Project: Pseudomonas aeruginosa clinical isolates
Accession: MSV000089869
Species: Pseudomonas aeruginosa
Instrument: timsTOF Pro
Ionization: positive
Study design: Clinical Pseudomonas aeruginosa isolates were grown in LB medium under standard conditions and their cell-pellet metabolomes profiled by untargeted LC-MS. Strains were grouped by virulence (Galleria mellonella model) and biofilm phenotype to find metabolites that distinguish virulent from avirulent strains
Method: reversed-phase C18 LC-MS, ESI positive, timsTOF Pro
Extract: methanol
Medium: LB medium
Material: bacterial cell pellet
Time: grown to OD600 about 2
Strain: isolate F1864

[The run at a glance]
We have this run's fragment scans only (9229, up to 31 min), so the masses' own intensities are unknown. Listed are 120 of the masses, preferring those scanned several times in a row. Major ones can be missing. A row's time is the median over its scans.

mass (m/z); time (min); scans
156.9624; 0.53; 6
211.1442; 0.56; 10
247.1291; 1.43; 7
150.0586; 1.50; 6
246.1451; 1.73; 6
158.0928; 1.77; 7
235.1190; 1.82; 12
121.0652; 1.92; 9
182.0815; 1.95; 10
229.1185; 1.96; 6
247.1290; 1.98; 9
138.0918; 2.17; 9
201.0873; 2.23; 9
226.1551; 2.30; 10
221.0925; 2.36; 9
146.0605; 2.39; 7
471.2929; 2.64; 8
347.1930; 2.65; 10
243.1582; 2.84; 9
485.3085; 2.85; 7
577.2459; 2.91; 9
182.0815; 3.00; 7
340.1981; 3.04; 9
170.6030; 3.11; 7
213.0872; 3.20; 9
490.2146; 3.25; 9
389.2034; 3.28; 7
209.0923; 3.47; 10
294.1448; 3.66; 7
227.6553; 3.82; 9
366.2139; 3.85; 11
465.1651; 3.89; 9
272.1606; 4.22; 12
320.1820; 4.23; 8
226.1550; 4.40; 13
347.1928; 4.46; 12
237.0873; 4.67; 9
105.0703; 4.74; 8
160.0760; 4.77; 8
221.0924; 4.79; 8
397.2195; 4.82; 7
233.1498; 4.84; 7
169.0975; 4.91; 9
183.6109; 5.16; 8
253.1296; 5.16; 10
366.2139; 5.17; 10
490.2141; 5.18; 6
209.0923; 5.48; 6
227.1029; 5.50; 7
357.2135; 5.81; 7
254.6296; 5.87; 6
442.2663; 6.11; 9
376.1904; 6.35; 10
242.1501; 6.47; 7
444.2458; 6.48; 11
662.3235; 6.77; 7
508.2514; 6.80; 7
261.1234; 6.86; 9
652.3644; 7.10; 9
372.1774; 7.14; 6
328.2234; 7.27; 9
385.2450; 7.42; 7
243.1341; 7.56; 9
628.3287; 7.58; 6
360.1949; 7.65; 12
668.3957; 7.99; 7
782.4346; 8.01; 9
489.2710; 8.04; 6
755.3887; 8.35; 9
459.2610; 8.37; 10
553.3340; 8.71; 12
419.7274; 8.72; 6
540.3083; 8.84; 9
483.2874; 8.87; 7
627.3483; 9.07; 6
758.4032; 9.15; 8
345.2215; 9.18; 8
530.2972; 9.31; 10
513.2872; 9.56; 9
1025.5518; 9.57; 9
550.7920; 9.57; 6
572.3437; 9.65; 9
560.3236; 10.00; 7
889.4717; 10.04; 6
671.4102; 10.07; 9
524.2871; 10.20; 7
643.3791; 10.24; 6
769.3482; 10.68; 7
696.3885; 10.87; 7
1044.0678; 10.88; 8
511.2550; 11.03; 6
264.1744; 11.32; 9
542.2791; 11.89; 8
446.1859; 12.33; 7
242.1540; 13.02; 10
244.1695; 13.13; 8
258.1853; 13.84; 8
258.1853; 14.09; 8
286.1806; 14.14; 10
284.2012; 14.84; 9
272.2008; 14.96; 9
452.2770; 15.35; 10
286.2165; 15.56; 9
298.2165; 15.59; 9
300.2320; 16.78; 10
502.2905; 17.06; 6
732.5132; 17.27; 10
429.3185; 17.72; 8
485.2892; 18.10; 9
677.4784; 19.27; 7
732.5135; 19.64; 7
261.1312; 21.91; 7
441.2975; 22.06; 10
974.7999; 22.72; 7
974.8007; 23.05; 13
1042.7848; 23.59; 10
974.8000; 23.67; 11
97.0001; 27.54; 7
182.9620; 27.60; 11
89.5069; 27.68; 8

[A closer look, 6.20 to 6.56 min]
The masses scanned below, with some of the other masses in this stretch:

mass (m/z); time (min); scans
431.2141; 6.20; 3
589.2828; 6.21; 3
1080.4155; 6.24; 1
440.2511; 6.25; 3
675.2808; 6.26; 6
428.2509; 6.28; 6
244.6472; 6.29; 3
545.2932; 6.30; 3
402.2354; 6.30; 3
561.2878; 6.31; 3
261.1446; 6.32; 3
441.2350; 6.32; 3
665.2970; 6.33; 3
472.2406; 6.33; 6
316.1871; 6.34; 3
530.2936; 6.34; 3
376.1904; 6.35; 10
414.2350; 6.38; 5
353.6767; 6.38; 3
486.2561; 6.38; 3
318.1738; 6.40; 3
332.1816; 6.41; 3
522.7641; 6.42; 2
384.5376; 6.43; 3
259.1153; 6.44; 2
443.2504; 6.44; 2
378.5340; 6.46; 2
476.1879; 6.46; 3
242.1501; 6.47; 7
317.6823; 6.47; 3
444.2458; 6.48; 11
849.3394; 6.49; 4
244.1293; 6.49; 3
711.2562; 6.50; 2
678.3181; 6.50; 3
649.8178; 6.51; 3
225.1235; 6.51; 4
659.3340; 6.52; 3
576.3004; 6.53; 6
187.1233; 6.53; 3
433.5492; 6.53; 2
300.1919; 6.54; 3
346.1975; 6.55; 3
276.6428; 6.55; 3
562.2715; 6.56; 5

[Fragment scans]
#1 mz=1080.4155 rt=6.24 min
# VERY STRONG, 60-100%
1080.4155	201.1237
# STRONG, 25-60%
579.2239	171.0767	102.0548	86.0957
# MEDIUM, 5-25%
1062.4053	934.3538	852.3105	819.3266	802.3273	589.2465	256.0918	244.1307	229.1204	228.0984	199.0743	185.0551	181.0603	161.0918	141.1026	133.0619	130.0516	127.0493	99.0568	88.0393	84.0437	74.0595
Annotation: Precursor loses H2O to 1062.4053. Low-mass fragments fit 171.0767 C7H11N2O3+, 161.0918 C6H13N2O3+, 141.1026 C7H13N2O+, 102.0548 C4H8NO2+, 88.0393 C3H6NO2+, 84.0437 C4H6NO+, 74.0595 C3H8NO+.

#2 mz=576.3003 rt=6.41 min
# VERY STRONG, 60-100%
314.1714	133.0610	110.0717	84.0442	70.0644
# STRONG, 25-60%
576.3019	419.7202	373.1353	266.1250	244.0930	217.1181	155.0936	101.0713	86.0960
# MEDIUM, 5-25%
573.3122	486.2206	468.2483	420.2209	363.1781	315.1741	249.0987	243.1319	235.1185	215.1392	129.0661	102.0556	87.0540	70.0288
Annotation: Tentative composition C23H42N7O10+. This ion alone may not settle the call.
Fragment ions:
  576.3019 = precursor
  486.2206 = C20H32N5O9+ (loss of C3H10N2O)
  468.2483 = C21H34N5O7+ (loss of C2H8N2O3)
  420.2209 = C15H30N7O7+ (loss of C8H12O3)
  373.1353 = C14H21N4O8+
  363.1781 = C15H27N2O8+
  249.0987 = C11H13N4O3+
  244.0930 = C9H14N3O5+
  243.1319 = C9H17N5O3+•
  217.1181 = C9H17N2O4+
  215.1392 = C10H19N2O3+
  155.0936 = C6H11N4O+
  133.0610 = C4H9N2O3+
  129.0661 = C5H9N2O2+
  110.0717 = C5H8N3+
  102.0556 = C4H8NO2+
  101.0713 = C4H9N2O+
  86.0960 = C5H12N+
  84.0442 = C4H6NO+
  70.0644 = C4H8N+
  70.0288 = C3H4NO+

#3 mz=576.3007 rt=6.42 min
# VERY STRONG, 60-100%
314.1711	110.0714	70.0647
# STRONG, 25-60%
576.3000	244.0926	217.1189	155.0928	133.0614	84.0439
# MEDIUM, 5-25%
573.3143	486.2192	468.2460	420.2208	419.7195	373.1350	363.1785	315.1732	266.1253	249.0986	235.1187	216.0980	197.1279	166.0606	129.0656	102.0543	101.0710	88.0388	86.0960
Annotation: Low-mass fragments fit 166.0606 C7H8N3O2+, 155.0928 C6H11N4O+, 129.0656 C5H9N2O2+, 110.0714 C5H8N3+, 101.0710 C4H9N2O+, 88.0388 C3H6NO2+, 86.0960 C5H12N+, 84.0439 C4H6NO+, 70.0647 C4H8N+.

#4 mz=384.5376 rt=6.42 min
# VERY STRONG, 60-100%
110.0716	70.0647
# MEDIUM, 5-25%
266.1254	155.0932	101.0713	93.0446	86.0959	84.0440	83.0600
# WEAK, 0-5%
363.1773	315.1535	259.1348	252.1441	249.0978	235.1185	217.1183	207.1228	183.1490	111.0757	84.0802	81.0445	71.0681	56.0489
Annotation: Low-mass fragments fit 110.0716 C5H8N3+, 101.0713 C4H9N2O+, 93.0446 C5H5N2+, 86.0959 C5H12N+, 84.0440 C4H6NO+, 83.0600 C4H7N2+, 70.0647 C4H8N+.

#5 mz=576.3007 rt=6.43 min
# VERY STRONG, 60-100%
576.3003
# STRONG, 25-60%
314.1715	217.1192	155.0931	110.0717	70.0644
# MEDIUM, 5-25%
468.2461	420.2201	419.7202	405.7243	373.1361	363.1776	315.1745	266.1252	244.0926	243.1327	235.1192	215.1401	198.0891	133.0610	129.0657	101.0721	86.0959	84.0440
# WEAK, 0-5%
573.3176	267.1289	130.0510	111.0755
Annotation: Low-mass fragments fit 155.0931 C6H11N4O+, 129.0657 C5H9N2O2+, 86.0959 C5H12N+, 84.0440 C4H6NO+, 70.0644 C4H8N+.

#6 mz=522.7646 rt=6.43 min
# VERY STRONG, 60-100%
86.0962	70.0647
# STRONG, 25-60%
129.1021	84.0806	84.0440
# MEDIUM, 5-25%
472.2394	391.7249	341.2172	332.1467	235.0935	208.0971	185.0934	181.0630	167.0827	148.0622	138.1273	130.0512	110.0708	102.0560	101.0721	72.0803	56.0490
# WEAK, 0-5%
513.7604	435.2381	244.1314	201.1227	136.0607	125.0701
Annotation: Low-mass fragments fit 138.1273 C9H16N+, 110.0708 C5H8N3+, 86.0962 C5H12N+, 84.0806 C5H10N+, 84.0440 C4H6NO+, 72.0803 C4H10N+, 70.0647 C4H8N+, 56.0490 C3H6N+.

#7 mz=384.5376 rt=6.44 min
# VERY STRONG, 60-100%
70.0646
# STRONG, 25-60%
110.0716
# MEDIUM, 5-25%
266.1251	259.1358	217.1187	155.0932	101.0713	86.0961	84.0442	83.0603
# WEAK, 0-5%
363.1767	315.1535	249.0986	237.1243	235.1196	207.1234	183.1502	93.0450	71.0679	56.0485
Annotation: Low-mass fragments fit 101.0713 C4H9N2O+, 86.0961 C5H12N+, 84.0442 C4H6NO+, 83.0603 C4H7N2+, 70.0646 C4H8N+.

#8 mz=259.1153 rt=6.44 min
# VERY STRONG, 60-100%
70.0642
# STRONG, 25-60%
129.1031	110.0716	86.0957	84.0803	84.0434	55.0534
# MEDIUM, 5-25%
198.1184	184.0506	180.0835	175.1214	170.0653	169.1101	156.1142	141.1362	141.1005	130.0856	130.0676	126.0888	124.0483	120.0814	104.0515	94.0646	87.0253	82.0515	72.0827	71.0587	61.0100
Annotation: Low-mass fragments fit 120.0814 C8H10N+, 94.0646 C6H8N+, 86.0957 C5H12N+, 84.0803 C5H10N+.

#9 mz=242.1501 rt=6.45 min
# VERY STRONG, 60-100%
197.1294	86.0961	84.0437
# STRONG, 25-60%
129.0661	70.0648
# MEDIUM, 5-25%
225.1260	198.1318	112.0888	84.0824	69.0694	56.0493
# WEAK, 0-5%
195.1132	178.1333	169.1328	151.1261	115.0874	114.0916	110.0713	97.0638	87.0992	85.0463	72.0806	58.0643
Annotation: [M+H]+ of C11H19N3O3; a weak lead is CC(C)CC1NC(=O)C(CCC(N)=O)NC1=O or something close to it.
Fragment ions:
  197.1294 = C10H17N2O2+ (loss of CH3NO)
  129.0661 = C5H9N2O2+ (loss of C6H11NO)
  110.0713 = C5H8N3+ (loss of C6H12O3)
  86.0961 = C5H12N+ (loss of C6H8N2O3)
  84.0437 = C4H6NO+ (loss of C7H14N2O2)
  70.0648 = C4H8N+ (loss of C7H12N2O3)
  69.0694 = C5H9+ (loss of C6H11N3O3)
  56.0493 = C3H6N+ (loss of C8H14N2O3)

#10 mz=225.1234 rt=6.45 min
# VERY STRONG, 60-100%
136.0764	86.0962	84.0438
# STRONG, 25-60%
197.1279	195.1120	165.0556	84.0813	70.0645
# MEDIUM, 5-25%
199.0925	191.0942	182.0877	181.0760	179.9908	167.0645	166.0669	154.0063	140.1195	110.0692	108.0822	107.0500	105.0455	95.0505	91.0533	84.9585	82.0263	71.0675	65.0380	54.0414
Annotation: Appears at about the same time as scan 9, and together they fit one molecule, C11H19N3O3, as [M+H]+ there and [M+H-NH3]+ here. So this ion is probably C11H17N2O3+.
Fragment ions:
  197.1279 = C10H17N2O2+ (loss of CO)
  191.0942 = C11H13NO2+•
  165.0556 = C9H9O3+ (loss of C2H8N2)
  136.0764 = C8H10NO+ (loss of C3H7NO2)
  107.0500 = C7H7O+ (loss of C4H10N2O2)
  105.0455 = C6H5N2+ (loss of C5H12O3)
  86.0962 = C5H12N+ (loss of C6H5NO3)
  84.0813 = C5H10N+ (loss of C6H7NO3)
  84.0438 = C4H6NO+ (loss of C7H11NO2)
  70.0645 = C4H8N+ (loss of C7H9NO3)
  65.0380 = C5H5+ (loss of C6H12N2O3)

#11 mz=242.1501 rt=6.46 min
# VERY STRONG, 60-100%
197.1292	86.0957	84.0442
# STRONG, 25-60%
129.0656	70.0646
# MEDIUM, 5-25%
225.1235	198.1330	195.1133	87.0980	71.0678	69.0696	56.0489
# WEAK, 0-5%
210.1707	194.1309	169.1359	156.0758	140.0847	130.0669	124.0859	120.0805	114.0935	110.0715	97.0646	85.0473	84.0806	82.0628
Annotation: [M+H]+ of C11H19N3O3; a weak lead is CC(C)CC1NC(=O)C(CCC(N)=O)NC1=O or something close to it. Class: Carboxylic acids and derivatives.
Fragment ions:
  225.1235 = C11H17N2O3+ (loss of NH3)
  197.1292 = C10H17N2O2+ (loss of CH3NO)
  195.1133 = C10H15N2O2+ (loss of CH5NO)
  129.0656 = C5H9N2O2+ (loss of C6H11NO)
  86.0957 = C5H12N+ (loss of C6H8N2O3)
  84.0442 = C4H6NO+ (loss of C7H14N2O2)
  70.0646 = C4H8N+ (loss of C7H12N2O3)
  69.0696 = C5H9+ (loss of C6H11N3O3)
  56.0489 = C3H6N+ (loss of C8H14N2O3)

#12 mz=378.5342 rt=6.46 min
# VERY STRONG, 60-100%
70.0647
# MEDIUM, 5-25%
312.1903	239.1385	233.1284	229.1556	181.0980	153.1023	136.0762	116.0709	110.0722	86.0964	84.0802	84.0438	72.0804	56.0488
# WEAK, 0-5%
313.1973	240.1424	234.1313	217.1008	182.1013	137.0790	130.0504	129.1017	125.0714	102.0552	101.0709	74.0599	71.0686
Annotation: Low-mass fragments fit 136.0762 C8H10NO+, 116.0709 C5H10NO2+, 86.0964 C5H12N+, 84.0802 C5H10N+, 84.0438 C4H6NO+, 72.0804 C4H10N+, 70.0647 C4H8N+, 56.0488 C3H6N+.

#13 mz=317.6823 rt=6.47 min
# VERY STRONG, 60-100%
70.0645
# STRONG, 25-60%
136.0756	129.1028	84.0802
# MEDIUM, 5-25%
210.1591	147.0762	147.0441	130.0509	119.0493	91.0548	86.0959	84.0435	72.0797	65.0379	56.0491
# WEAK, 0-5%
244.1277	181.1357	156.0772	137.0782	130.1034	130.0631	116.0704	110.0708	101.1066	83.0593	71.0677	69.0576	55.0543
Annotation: Low-mass fragments fit 91.0548 C7H7+, 86.0959 C5H12N+, 84.0802 C5H10N+, 70.0645 C4H8N+, 65.0379 C5H5+, 56.0491 C3H6N+.

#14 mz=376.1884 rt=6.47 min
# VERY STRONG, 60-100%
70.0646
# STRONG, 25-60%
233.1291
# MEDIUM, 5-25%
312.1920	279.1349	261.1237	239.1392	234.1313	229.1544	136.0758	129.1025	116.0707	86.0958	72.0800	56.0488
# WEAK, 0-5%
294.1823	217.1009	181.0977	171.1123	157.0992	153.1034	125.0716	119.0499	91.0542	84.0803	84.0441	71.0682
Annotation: Likely formula C16H29N3O5S ([M+H]+, ion C16H30N3O5S+).
Fragment ions:
  312.1920 = C15H26N3O4+ (loss of CH4OS)
  279.1349 = C14H19N2O4+
  261.1237 = C14H17N2O3+
  239.1392 = C12H19N2O3+ (loss of C4H11NO2S)
  233.1291 = C13H17N2O2+
  229.1544 = C11H21N2O3+ (loss of C5H9NO2S)
  217.1009 = C9H17N2O2S+ (loss of C7H13NO3)
  181.0977 = C9H13N2O2+ (loss of C7H17NO3S)
  136.0758 = C8H10NO+
  129.1025 = C6H13N2O+
  116.0707 = C5H10NO2+
  91.0542 = C7H7+
  86.0958 = C5H12N+
  72.0800 = C4H10N+
  70.0646 = C4H8N+
  56.0488 = C3H6N+

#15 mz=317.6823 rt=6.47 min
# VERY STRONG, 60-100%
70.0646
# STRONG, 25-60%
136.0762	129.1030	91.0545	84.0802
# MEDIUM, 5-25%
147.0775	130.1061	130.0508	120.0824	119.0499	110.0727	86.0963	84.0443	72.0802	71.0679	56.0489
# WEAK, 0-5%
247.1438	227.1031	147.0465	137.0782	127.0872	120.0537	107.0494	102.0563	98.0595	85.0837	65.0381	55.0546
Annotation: Low-mass fragments fit 91.0545 C7H7+, 86.0963 C5H12N+, 84.0802 C5H10N+, 84.0443 C4H6NO+, 72.0802 C4H10N+, 70.0646 C4H8N+, 56.0489 C3H6N+.

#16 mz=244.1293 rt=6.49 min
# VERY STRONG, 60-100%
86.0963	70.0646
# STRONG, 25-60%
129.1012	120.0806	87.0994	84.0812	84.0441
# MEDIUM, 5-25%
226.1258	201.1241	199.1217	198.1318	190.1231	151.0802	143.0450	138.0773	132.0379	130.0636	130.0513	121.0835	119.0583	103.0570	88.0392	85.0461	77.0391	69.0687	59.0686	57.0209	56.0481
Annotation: [M+H]+ of C10H17N3O4; a weak lead is Pro-Gln, NC(=O)CCC(NC(=O)C1CCCN1)C(=O)O or something close to it. This scan alone may not settle the call.
Fragment ions:
  201.1241 = C9H17N2O3+ (loss of HNCO)
  143.0450 = C5H7N2O3+ (loss of C5H11NO)
  120.0806 = C8H10N+ (loss of C2H8N2O4)
  88.0392 = C3H6NO2+ (loss of C7H12N2O2)
  86.0963 = C5H12N+ (loss of C5H6N2O4)
  84.0812 = C5H10N+ (loss of C5H8N2O4)
  84.0441 = C4H6NO+ (loss of C6H12N2O3)
  77.0391 = C6H5+ (loss of C4H13N3O4)
  70.0646 = C4H8N+ (loss of C6H10N2O4)

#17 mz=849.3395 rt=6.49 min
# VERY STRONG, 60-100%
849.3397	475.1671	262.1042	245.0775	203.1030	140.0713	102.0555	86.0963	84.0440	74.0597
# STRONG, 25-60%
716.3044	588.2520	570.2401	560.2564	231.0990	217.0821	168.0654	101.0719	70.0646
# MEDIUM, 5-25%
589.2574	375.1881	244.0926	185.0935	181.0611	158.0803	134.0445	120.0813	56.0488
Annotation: Low-mass fragments fit 140.0713 C7H10NO2+, 120.0813 C8H10N+, 102.0555 C4H8NO2+, 101.0719 C4H9N2O+, 86.0963 C5H12N+, 84.0440 C4H6NO+, 74.0597 C3H8NO+, 70.0646 C4H8N+, 56.0488 C3H6N+.

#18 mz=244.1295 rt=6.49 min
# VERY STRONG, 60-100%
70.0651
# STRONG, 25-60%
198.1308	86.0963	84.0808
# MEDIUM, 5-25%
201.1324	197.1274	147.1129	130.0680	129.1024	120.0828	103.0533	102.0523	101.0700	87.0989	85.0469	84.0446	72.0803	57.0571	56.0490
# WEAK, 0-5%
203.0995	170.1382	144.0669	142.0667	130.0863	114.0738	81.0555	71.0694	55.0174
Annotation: [M+H]+ of C10H17N3O4; a weak lead is Pro-Gln, NC(=O)CCC(NC(=O)C1CCCN1)C(=O)O or something close to it.
Fragment ions:
  147.1129 = C6H15N2O2+ (loss of C4H3NO2)
  130.0863 = C6H12NO2+ (loss of C4H6N2O2)
  129.1024 = C6H13N2O+ (loss of C4H5NO3)
  86.0963 = C5H12N+ (loss of C5H6N2O4)
  84.0808 = C5H10N+ (loss of C5H8N2O4)
  84.0446 = C4H6NO+ (loss of C6H12N2O3)
  72.0803 = C4H10N+ (loss of C6H8N2O4)
  70.0651 = C4H8N+ (loss of C6H10N2O4)
  56.0490 = C3H6N+ (loss of C7H12N2O4)
  55.0174 = C3H3O+ (loss of C7H15N3O3)

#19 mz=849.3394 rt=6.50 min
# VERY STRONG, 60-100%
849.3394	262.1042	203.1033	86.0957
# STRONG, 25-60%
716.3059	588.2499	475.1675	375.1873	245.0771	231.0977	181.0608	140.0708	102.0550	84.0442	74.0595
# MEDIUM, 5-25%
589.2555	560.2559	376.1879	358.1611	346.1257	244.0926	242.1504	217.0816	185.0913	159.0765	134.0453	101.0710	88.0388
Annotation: Low-mass fragments fit 159.0765 C6H11N2O3+, 140.0708 C7H10NO2+, 102.0550 C4H8NO2+, 101.0710 C4H9N2O+, 88.0388 C3H6NO2+, 84.0442 C4H6NO+, 74.0595 C3H8NO+.

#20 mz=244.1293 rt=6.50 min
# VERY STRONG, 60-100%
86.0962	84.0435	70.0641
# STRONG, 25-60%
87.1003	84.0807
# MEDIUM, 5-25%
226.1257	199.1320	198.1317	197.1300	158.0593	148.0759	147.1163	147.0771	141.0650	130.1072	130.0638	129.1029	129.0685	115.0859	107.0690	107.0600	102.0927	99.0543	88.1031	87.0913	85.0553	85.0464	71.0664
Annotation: Composition C10H18N3O4+; not identified further. This scan alone may not settle the call.
Fragment ions:
  148.0759 = C9H10NO+
  147.0771 = C5H11N2O3+ (loss of C5H7NO)
  129.1029 = C6H13N2O+ (loss of C4H5NO3)
  115.0859 = C5H11N2O+ (loss of C5H7NO3)
  107.0600 = C6H7N2+ (loss of C4H11NO4)
  87.0913 = C4H11N2+ (loss of C6H7NO4)
  86.0962 = C5H12N+ (loss of C5H6N2O4)
  84.0807 = C5H10N+ (loss of C5H8N2O4)
  84.0435 = C4H6NO+ (loss of C6H12N2O3)

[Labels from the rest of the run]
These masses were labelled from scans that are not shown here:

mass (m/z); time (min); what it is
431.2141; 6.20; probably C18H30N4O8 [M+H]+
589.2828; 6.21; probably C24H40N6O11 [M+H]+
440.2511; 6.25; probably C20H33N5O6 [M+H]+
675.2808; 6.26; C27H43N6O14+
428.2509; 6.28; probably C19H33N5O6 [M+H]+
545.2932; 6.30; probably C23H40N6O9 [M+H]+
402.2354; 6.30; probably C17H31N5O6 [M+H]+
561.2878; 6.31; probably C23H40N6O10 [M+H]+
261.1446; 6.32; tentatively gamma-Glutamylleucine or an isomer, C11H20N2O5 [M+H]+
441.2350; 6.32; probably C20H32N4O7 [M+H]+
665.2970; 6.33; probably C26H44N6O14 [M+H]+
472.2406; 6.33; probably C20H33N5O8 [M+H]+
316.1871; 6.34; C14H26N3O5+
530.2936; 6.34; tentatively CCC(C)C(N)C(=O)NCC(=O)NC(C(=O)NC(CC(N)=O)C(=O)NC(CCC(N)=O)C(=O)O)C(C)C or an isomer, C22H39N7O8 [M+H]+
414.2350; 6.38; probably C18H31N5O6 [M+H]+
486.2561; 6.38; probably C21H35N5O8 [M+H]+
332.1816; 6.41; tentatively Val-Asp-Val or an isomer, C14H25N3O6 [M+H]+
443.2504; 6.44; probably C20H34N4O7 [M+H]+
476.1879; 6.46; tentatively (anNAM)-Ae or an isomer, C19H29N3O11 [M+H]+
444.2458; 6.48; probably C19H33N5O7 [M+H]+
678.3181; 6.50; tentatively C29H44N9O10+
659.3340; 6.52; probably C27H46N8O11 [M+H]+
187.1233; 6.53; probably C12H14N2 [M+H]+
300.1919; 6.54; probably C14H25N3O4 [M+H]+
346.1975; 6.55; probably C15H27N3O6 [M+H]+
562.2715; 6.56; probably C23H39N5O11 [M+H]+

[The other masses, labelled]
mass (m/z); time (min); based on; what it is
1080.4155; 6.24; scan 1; unknown
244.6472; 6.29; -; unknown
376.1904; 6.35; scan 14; probably C16H29N3O5S [M+H]+
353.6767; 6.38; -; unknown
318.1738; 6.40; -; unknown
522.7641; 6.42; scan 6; unknown
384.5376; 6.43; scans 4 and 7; unknown
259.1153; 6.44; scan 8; unknown
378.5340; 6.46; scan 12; unknown
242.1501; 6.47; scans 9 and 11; tentatively CC(C)CC1NC(=O)C(CCC(N)=O)NC1=O or an isomer, C11H19N3O3 [M+H]+
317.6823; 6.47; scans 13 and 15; unknown
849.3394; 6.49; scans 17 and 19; unknown
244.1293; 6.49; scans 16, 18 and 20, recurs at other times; tentatively Pro-Gln or an isomer, C10H17N3O4 [M+H]+ (perhaps background, or a peak's tail)
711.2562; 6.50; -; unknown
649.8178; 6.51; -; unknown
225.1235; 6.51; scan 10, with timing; probably [M+H-NH3]+ of the molecule that gives 242.1501 (tentatively CC(C)CC1NC(=O)C(CCC(N)=O)NC1=O or an isomer)
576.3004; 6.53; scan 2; tentatively C23H42N7O10+
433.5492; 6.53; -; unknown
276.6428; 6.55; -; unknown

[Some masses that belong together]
- At 6.47 min, 2 masses probably come from one molecule, tentatively CC(C)CC1NC(=O)C(CCC(N)=O)NC1=O or an isomer (C11H19N3O3): 242.1501 [M+H]+ and 225.1235 [M+H-NH3]+.